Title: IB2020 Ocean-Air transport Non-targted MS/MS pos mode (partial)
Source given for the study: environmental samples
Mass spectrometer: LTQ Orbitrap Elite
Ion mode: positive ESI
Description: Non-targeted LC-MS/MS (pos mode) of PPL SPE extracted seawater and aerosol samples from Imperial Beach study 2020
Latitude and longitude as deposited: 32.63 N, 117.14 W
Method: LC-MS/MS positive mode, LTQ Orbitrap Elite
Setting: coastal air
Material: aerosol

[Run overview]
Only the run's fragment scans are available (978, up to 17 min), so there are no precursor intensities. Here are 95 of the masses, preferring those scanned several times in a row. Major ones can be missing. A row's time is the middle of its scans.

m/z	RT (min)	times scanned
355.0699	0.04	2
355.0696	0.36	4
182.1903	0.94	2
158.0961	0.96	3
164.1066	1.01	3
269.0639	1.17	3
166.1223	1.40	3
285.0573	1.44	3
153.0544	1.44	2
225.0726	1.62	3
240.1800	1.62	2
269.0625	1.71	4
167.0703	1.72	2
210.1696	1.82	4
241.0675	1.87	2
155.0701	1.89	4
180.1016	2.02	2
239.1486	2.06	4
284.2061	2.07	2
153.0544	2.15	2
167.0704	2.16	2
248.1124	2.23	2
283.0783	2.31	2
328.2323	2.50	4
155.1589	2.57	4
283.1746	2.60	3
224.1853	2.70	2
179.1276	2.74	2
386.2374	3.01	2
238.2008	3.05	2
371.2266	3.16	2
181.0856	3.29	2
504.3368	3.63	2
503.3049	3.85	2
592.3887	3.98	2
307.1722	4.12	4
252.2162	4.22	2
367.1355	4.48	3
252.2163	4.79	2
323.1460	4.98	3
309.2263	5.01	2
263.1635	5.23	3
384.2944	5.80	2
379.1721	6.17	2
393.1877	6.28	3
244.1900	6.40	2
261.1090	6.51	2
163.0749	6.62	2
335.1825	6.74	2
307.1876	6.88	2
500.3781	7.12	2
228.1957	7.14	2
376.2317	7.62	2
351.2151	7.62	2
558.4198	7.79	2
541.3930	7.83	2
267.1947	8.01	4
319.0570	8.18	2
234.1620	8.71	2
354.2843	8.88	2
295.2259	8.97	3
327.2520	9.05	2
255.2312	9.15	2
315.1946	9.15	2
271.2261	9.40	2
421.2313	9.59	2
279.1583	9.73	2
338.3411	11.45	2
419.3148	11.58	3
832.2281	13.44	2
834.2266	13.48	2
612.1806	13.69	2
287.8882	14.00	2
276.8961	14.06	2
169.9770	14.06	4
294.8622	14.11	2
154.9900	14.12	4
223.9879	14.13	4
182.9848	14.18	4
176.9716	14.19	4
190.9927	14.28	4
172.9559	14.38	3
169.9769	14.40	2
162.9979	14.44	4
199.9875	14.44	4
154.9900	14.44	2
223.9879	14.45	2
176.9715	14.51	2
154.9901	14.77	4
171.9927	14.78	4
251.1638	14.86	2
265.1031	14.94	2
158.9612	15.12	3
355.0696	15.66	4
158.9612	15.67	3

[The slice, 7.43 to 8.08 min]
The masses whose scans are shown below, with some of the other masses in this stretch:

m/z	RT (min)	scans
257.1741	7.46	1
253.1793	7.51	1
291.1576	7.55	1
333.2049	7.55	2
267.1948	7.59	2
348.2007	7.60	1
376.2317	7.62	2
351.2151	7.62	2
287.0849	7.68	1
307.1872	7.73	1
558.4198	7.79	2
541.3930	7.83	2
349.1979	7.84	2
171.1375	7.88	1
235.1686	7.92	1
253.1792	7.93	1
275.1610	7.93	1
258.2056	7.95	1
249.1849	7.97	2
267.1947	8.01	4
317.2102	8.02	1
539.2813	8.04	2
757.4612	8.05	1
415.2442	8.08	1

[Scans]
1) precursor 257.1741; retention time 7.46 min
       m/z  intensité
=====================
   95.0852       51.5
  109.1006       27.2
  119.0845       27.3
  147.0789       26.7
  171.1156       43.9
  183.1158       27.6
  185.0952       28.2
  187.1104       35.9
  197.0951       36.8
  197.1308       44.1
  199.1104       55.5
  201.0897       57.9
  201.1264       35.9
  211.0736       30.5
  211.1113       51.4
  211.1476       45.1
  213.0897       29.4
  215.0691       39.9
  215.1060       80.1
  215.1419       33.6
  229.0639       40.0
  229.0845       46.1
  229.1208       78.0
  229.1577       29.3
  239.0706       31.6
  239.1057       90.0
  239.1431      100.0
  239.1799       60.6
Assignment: Ion formula probably C14H25O4+. The call may need more than this one scan.

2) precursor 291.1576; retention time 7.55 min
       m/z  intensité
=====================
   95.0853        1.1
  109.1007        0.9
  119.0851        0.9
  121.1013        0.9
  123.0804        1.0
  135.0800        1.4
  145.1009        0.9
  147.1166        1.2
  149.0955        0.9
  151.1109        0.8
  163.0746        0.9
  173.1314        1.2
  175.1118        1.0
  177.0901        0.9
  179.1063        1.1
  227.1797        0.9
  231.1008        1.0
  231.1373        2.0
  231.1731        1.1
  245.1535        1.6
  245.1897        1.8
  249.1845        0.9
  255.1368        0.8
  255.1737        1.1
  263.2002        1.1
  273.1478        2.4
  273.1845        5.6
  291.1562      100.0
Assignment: Ion formula probably C17H23O4+. This scan alone may not settle the call.
Assigned peaks:
95.0853 C7H11+
109.1007 C8H13+
119.0851 C9H11+
121.1013 C9H13+
123.0804 C8H11O+
135.0800 C9H11O+
145.1009 C11H13+
147.1166 C11H15+
149.0955 C10H13O+
151.1109 C10H15O+
163.0746 C10H11O2+
173.1314 C13H17+
175.1118 C12H15O+
177.0901 C11H13O2+
179.1063 C11H15O2+
231.1008 C14H15O3+ (C3H8O lost)
231.1373 C15H19O2+ (C2H4O2 lost)
245.1535 C16H21O2+ (CH2O2 lost)
255.1368 C17H19O2+ (2 H2O lost)
273.1478 C17H21O3+ (H2O lost)
291.1562 C17H23O4+ (precursor)

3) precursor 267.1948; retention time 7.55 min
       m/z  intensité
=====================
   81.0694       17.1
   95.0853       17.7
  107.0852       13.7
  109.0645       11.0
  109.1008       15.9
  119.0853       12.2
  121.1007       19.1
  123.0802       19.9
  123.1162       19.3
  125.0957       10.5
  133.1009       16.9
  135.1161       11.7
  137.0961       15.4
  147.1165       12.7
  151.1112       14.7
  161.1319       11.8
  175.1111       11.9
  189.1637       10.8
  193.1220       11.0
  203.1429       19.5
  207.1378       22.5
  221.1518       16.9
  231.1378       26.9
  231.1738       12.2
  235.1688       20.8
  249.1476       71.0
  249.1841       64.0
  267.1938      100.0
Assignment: Likely formula C16H26O3 ([M+H]+, ion C16H27O3+).
Assigned peaks:
81.0694 C6H9+
95.0853 C7H11+
107.0852 C8H11+
109.0645 C7H9O+
109.1008 C8H13+
119.0853 C9H11+
121.1007 C9H13+
123.0802 C8H11O+
123.1162 C9H15+
125.0957 C8H13O+
133.1009 C10H13+
135.1161 C10H15+
137.0961 C9H13O+
147.1165 C11H15+
151.1112 C10H15O+
161.1319 C12H17+
189.1637 C14H21+ (C2H6O3 lost)
193.1220 C12H17O2+ (C4H10O lost)
203.1429 C14H19O+
207.1378 C13H19O2+ (C3H8O lost)
221.1518 C14H21O2+ (C2H6O lost)
231.1738 C16H23O+ (2 H2O lost)
235.1688 C15H23O2+ (CH4O lost)
249.1841 C16H25O2+ (H2O lost)
267.1938 C16H27O3+ (precursor)

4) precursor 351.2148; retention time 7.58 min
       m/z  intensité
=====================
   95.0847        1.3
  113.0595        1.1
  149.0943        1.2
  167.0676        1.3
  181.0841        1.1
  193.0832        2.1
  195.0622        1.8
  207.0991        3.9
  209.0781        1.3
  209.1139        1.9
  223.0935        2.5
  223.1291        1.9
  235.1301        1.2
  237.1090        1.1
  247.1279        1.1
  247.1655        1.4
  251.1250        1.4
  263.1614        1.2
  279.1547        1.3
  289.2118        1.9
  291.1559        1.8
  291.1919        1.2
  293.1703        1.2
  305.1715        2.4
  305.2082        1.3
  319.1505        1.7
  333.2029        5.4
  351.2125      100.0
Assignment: Mass differences fit H2O to 333.2029, CH2O2 to 305.2082, C2H6O to 305.1715. Small ions: 113.0595 C6H9O2+, 95.0847 C7H11+. No confident formula. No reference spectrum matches.

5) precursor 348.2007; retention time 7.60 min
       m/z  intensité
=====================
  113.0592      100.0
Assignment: Ion formula probably C16H30NO7+. Class: Carboxylic acids and derivatives.
Assigned peaks:
113.0592 C6H9O2+

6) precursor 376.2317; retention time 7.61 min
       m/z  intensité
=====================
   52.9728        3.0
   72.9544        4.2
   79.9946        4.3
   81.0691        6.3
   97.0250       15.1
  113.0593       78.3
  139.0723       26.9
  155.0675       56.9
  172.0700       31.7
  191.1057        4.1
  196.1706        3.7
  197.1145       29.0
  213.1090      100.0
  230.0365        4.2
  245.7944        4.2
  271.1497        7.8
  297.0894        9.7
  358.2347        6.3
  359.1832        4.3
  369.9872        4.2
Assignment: Small ions: 113.0593 C6H9O2+, 81.0691 C6H9+. No confident formula. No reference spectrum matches.

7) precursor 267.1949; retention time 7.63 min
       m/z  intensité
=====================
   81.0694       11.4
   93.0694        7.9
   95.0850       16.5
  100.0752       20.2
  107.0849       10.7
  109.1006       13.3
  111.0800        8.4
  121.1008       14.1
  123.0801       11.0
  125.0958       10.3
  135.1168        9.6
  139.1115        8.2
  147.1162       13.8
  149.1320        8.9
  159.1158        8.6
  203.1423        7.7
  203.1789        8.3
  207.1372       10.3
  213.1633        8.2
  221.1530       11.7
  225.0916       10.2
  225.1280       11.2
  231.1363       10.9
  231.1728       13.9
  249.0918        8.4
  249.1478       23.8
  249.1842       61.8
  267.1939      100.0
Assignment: Likely formula C16H26O3 ([M+H]+, ion C16H27O3+).
Candidates for C16H26O3 [M+H]+, with the chance of each:
9-(5-propylfuran-2-yl)nonanoic acid, CCCc1ccc(CCCCCCCCC(=O)O)o1 (0.08)
3,4-Dimethyl-5-propyl-2-furanheptanoic acid, CCCc1oc(CCCCCCC(=O)O)c(C)c1C (0.05)
none of these (0.87)
Assigned peaks:
81.0694 C6H9+
93.0694 C7H9+
95.0850 C7H11+
107.0849 C8H11+
109.1006 C8H13+
111.0800 C7H11O+
121.1008 C9H13+
123.0801 C8H11O+
125.0958 C8H13O+
135.1168 C10H15+
139.1115 C9H15O+
147.1162 C11H15+
149.1320 C11H17+
203.1423 C14H19O+
203.1789 C15H23+ (CH2O2 + H2O lost)
207.1372 C13H19O2+ (C3H8O lost)
213.1633 C16H21+ (3 H2O lost)
221.1530 C14H21O2+ (C2H6O lost)
231.1728 C16H23O+ (2 H2O lost)
249.1842 C16H25O2+ (H2O lost)
267.1939 C16H27O3+ (precursor)

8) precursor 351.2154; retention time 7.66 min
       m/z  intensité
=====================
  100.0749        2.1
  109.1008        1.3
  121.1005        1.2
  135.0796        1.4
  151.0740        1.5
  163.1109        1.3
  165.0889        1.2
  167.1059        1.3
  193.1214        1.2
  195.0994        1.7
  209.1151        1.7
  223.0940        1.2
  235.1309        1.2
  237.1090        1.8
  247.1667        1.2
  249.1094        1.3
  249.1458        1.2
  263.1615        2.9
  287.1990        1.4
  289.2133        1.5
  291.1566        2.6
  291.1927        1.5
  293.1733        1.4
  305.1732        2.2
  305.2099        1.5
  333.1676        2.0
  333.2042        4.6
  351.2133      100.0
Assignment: The ion is C20H31O5+.

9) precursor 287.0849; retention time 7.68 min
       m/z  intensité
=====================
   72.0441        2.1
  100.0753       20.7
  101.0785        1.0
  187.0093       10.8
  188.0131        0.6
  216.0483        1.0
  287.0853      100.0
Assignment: Small ions: 100.0753 C5H10NO+, 72.0441 C3H6NO+. No confident formula. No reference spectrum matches.

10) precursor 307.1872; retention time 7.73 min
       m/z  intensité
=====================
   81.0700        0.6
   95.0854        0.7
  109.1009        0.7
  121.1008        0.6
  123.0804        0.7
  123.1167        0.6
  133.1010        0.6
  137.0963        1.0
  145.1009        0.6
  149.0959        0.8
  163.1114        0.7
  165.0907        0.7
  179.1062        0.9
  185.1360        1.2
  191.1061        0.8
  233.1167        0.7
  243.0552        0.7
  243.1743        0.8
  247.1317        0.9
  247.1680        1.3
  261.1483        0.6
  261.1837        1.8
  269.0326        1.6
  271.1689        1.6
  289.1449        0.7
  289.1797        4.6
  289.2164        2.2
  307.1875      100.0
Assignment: Ion formula probably C16H28NaO4+. The call may need more than this one scan.

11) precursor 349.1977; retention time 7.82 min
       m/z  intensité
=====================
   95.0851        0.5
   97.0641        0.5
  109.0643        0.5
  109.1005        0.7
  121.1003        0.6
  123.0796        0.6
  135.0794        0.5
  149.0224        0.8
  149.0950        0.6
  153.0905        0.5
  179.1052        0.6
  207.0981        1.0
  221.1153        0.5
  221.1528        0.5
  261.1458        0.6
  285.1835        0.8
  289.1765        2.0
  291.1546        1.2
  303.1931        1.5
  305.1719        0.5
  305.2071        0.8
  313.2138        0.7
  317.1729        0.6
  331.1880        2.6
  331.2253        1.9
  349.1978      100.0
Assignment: Likely formula C18H30O5 ([M+Na]+, ion C18H30NaO5+).
Assigned peaks:
95.0851 C7H11+
97.0641 C6H9O+
109.0643 C7H9O+
109.1005 C8H13+
121.1003 C9H13+
123.0796 C8H11O+
135.0794 C9H11O+
149.0224 C8H5O3+
149.0950 C10H13O+
153.0905 C9H13O2+
179.1052 C11H15O2+
207.0981 C10H16NaO3+
221.1528 C14H21O2+
261.1458 C14H22NaO3+ (C4H8O2 lost)
289.1765 C16H26NaO3+ (C2H4O2 lost)
291.1546 C15H24NaO4+ (C3H6O lost)
305.1719 C16H26NaO4+ (C2H4O lost)
305.2071 C17H30NaO3+ (CO2 lost)
349.1978 C18H30NaO5+ (precursor)

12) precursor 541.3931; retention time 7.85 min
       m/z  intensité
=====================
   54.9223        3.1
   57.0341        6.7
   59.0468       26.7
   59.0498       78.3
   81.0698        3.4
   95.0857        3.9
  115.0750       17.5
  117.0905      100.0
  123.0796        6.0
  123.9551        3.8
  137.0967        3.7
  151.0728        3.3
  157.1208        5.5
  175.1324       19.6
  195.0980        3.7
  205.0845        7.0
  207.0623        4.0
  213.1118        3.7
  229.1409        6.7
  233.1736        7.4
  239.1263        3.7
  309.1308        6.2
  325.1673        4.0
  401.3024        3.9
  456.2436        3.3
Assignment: [M+H]+ of C27H56O10, probably PPG (9), CC(O)COC(C)COC(C)COC(C)COC(C)COC(C)COC(C)COC(C)COC(C)CO. Class: Organooxygen compounds. This scan alone may not settle the call.
Candidates for C27H56O10 [M+H]+, with the chance of each:
PPG (9), CC(O)COC(C)COC(C)COC(C)COC(C)COC(C)COC(C)COC(C)COC(C)CO (0.86)
none of these (0.14)
Assigned peaks:
57.0341 C3H5O+
59.0498 C3H7O+
115.0750 C6H11O2+
117.0905 C6H13O2+
123.0796 C8H11O+
157.1208 C9H17O2+
175.1324 C9H19O3+
205.0845 C12H13O3+
233.1736 C12H25O4+

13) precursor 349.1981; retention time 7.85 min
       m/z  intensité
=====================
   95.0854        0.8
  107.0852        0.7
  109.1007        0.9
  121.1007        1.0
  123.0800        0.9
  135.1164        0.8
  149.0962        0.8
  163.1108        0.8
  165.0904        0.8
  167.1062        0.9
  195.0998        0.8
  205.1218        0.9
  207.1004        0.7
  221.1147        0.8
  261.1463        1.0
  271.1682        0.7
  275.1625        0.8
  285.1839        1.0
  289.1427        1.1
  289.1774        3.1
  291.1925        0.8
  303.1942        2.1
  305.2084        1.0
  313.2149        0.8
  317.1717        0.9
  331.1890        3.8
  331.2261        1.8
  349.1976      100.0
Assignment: Likely formula C18H30O5 ([M+Na]+, ion C18H30NaO5+). This scan alone may not settle the call.
Assigned peaks:
95.0854 C7H11+
107.0852 C8H11+
109.1007 C8H13+
121.1007 C9H13+
123.0800 C8H11O+
135.1164 C10H15+
149.0962 C10H13O+
163.1108 C11H15O+
165.0904 C10H13O2+
167.1062 C10H15O2+
195.0998 C11H15O3+
205.1218 C13H17O2+
207.1004 C12H15O3+
221.1147 C11H18NaO3+
271.1682 C18H23O2+
275.1625 C17H23O3+
291.1925 C16H28NaO3+ (C2H2O2 lost)
305.2084 C17H30NaO3+ (CO2 lost)
317.1717 C17H26NaO4+ (CH4O lost)
349.1976 C18H30NaO5+ (precursor)

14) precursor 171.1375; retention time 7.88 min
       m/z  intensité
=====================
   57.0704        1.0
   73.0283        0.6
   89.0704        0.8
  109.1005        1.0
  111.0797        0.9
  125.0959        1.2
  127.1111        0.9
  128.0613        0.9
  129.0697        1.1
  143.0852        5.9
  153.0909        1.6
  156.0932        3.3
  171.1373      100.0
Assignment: Ion formula probably C10H19O2+. May be an in-source fragment.

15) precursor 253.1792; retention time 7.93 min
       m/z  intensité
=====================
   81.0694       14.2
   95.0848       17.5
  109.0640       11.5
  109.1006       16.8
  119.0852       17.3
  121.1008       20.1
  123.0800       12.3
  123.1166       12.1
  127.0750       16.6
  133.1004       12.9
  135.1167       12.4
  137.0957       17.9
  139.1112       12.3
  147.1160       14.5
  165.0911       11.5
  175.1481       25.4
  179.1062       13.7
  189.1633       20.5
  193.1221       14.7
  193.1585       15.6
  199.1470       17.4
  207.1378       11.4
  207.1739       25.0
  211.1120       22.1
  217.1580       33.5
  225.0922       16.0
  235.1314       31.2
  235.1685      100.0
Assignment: Mass differences fit H2O to 235.1685, 2 H2O to 217.1580, CH2O2 to 207.1739, CH2O2 + H2O to 189.1633. Small ions: 147.1160 C11H15+, 139.1112 C9H15O+, 137.0957 C9H13O+, 135.1167 C10H15+, 133.1004 C10H13+, 127.0750 C7H11O2+, 123.1166 C9H15+, 123.0800 C8H11O+, 121.1008 C9H13+, 119.0852 C9H11+, 109.1006 C8H13+, 109.0640 C7H9O+, 95.0848 C7H11+, 81.0694 C6H9+. No confident formula. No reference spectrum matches.

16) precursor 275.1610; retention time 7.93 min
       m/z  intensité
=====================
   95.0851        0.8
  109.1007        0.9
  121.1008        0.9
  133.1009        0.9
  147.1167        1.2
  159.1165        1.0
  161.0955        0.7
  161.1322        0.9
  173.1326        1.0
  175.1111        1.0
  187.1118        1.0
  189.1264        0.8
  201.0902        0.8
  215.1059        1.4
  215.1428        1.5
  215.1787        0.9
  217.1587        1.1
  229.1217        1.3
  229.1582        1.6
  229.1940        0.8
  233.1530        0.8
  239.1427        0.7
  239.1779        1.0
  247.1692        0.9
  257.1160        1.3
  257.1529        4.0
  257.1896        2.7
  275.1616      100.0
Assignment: The ion is C15H24NaO3+. This ion alone may not settle the call.

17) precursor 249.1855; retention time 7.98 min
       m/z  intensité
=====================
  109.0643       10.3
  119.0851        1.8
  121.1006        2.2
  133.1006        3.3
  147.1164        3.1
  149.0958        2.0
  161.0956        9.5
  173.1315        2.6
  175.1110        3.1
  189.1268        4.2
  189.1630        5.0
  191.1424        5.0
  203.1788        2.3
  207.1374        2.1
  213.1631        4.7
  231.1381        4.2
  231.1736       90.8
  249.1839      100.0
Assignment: Mass differences fit H2O to 231.1736. Small ions: 109.0643 C7H9O+. No confident formula. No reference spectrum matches.

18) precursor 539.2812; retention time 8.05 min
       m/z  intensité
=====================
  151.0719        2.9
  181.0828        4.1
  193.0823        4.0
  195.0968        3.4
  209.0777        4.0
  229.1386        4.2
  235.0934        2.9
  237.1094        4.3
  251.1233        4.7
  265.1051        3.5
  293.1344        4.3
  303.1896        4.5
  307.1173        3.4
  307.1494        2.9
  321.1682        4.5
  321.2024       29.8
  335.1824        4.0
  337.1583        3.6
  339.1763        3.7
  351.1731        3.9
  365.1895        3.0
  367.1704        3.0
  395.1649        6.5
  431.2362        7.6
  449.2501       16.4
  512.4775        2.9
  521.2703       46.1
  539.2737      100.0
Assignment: Mass differences fit H2O to 521.2703. No confident formula. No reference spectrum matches.

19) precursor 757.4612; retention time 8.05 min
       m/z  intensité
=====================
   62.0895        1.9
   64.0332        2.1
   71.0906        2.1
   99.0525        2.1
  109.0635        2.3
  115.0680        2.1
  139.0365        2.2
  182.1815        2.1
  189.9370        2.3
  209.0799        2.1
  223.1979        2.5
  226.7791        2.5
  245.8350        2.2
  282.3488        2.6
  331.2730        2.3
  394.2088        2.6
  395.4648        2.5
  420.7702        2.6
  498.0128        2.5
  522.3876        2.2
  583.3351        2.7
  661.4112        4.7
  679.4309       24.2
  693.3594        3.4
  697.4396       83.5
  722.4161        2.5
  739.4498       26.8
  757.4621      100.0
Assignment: Likely formula C42H64N2O10 ([M+H]+, ion C42H65N2O10+).
Candidates for C42H64N2O10 [M+H]+, with the chance of each:
CNCCNCC1(O)C2OC(=O)C=C2C2C(CC3(O)C2(C)CCC2C3(O)CC3CC(C(C)C4CCCC4)CCC4C(O)CCC2(C=O)C34OC(C)=O)C1O (in silico) (0.05)
CNCCNCC1(O)C2OC(=O)C=C2C2C(CC3(OC(C)=O)C2(C)CCC2C3(O)CC3CC(C(C)C4CCCC4)CCC4C(O)CCC2(C=O)C34O)C1O (in silico) (0.03)
CNCCNCC1(O)C2OC(=O)C=C2C2C(CC3(O)C2(C)CCC2C3(O)CC3CC(C(C)C4CCCC4)CCC4C(OC(C)=O)CCC2(C=O)C34O)C1O (in silico) (0.03)
none of these (0.89)
Assigned peaks:
679.4309 C40H59N2O7+ (C2H6O3 lost)
697.4396 C40H61N2O8+ (C2H4O2 lost)
739.4498 C42H63N2O9+ (H2O lost)
757.4621 C42H65N2O10+ (precursor)

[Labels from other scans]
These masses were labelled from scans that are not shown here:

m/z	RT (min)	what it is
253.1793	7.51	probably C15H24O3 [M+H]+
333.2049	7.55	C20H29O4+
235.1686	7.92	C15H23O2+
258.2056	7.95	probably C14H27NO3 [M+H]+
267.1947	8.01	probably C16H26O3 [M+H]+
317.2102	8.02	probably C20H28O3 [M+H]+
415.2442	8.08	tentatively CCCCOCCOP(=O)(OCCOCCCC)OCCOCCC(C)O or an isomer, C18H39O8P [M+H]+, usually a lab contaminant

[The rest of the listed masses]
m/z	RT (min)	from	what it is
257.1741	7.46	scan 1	tentatively C14H25O4+
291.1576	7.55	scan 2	tentatively C17H23O4+
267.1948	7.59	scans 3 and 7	probably C16H26O3 [M+H]+
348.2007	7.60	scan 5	tentatively C16H30NO7+
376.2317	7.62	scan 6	unassigned
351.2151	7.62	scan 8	probably C20H31O5+
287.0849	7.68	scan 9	unassigned
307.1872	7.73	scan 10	tentatively C16H28NaO4+
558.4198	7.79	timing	probably [M+NH4]+ of the molecule that gives 541.3930 (likely PPG (9)), usually a lab contaminant
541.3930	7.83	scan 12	likely PPG (9), C27H56O10 [M+H]+, usually a lab contaminant
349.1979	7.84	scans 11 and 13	probably C18H30O5 [M+Na]+
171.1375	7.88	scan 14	tentatively C10H19O2+
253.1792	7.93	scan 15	unassigned
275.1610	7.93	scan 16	probably C15H24NaO3+
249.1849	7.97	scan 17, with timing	probably [M+H-H2O]+ of the molecule that gives 267.1947 (C16H26O3)
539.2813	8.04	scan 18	unassigned
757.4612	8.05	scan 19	probably C42H64N2O10 [M+H]+

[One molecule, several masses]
- At 7.83 min, 2 masses probably come from one molecule, likely PPG (9) (C27H56O10), usually a lab contaminant: 541.3930 [M+H]+ and 558.4198 [M+NH4]+.
- At 8.01 min, 2 masses probably come from one molecule, C16H26O3: 267.1947 [M+H]+ and 249.1849 [M+H-H2O]+.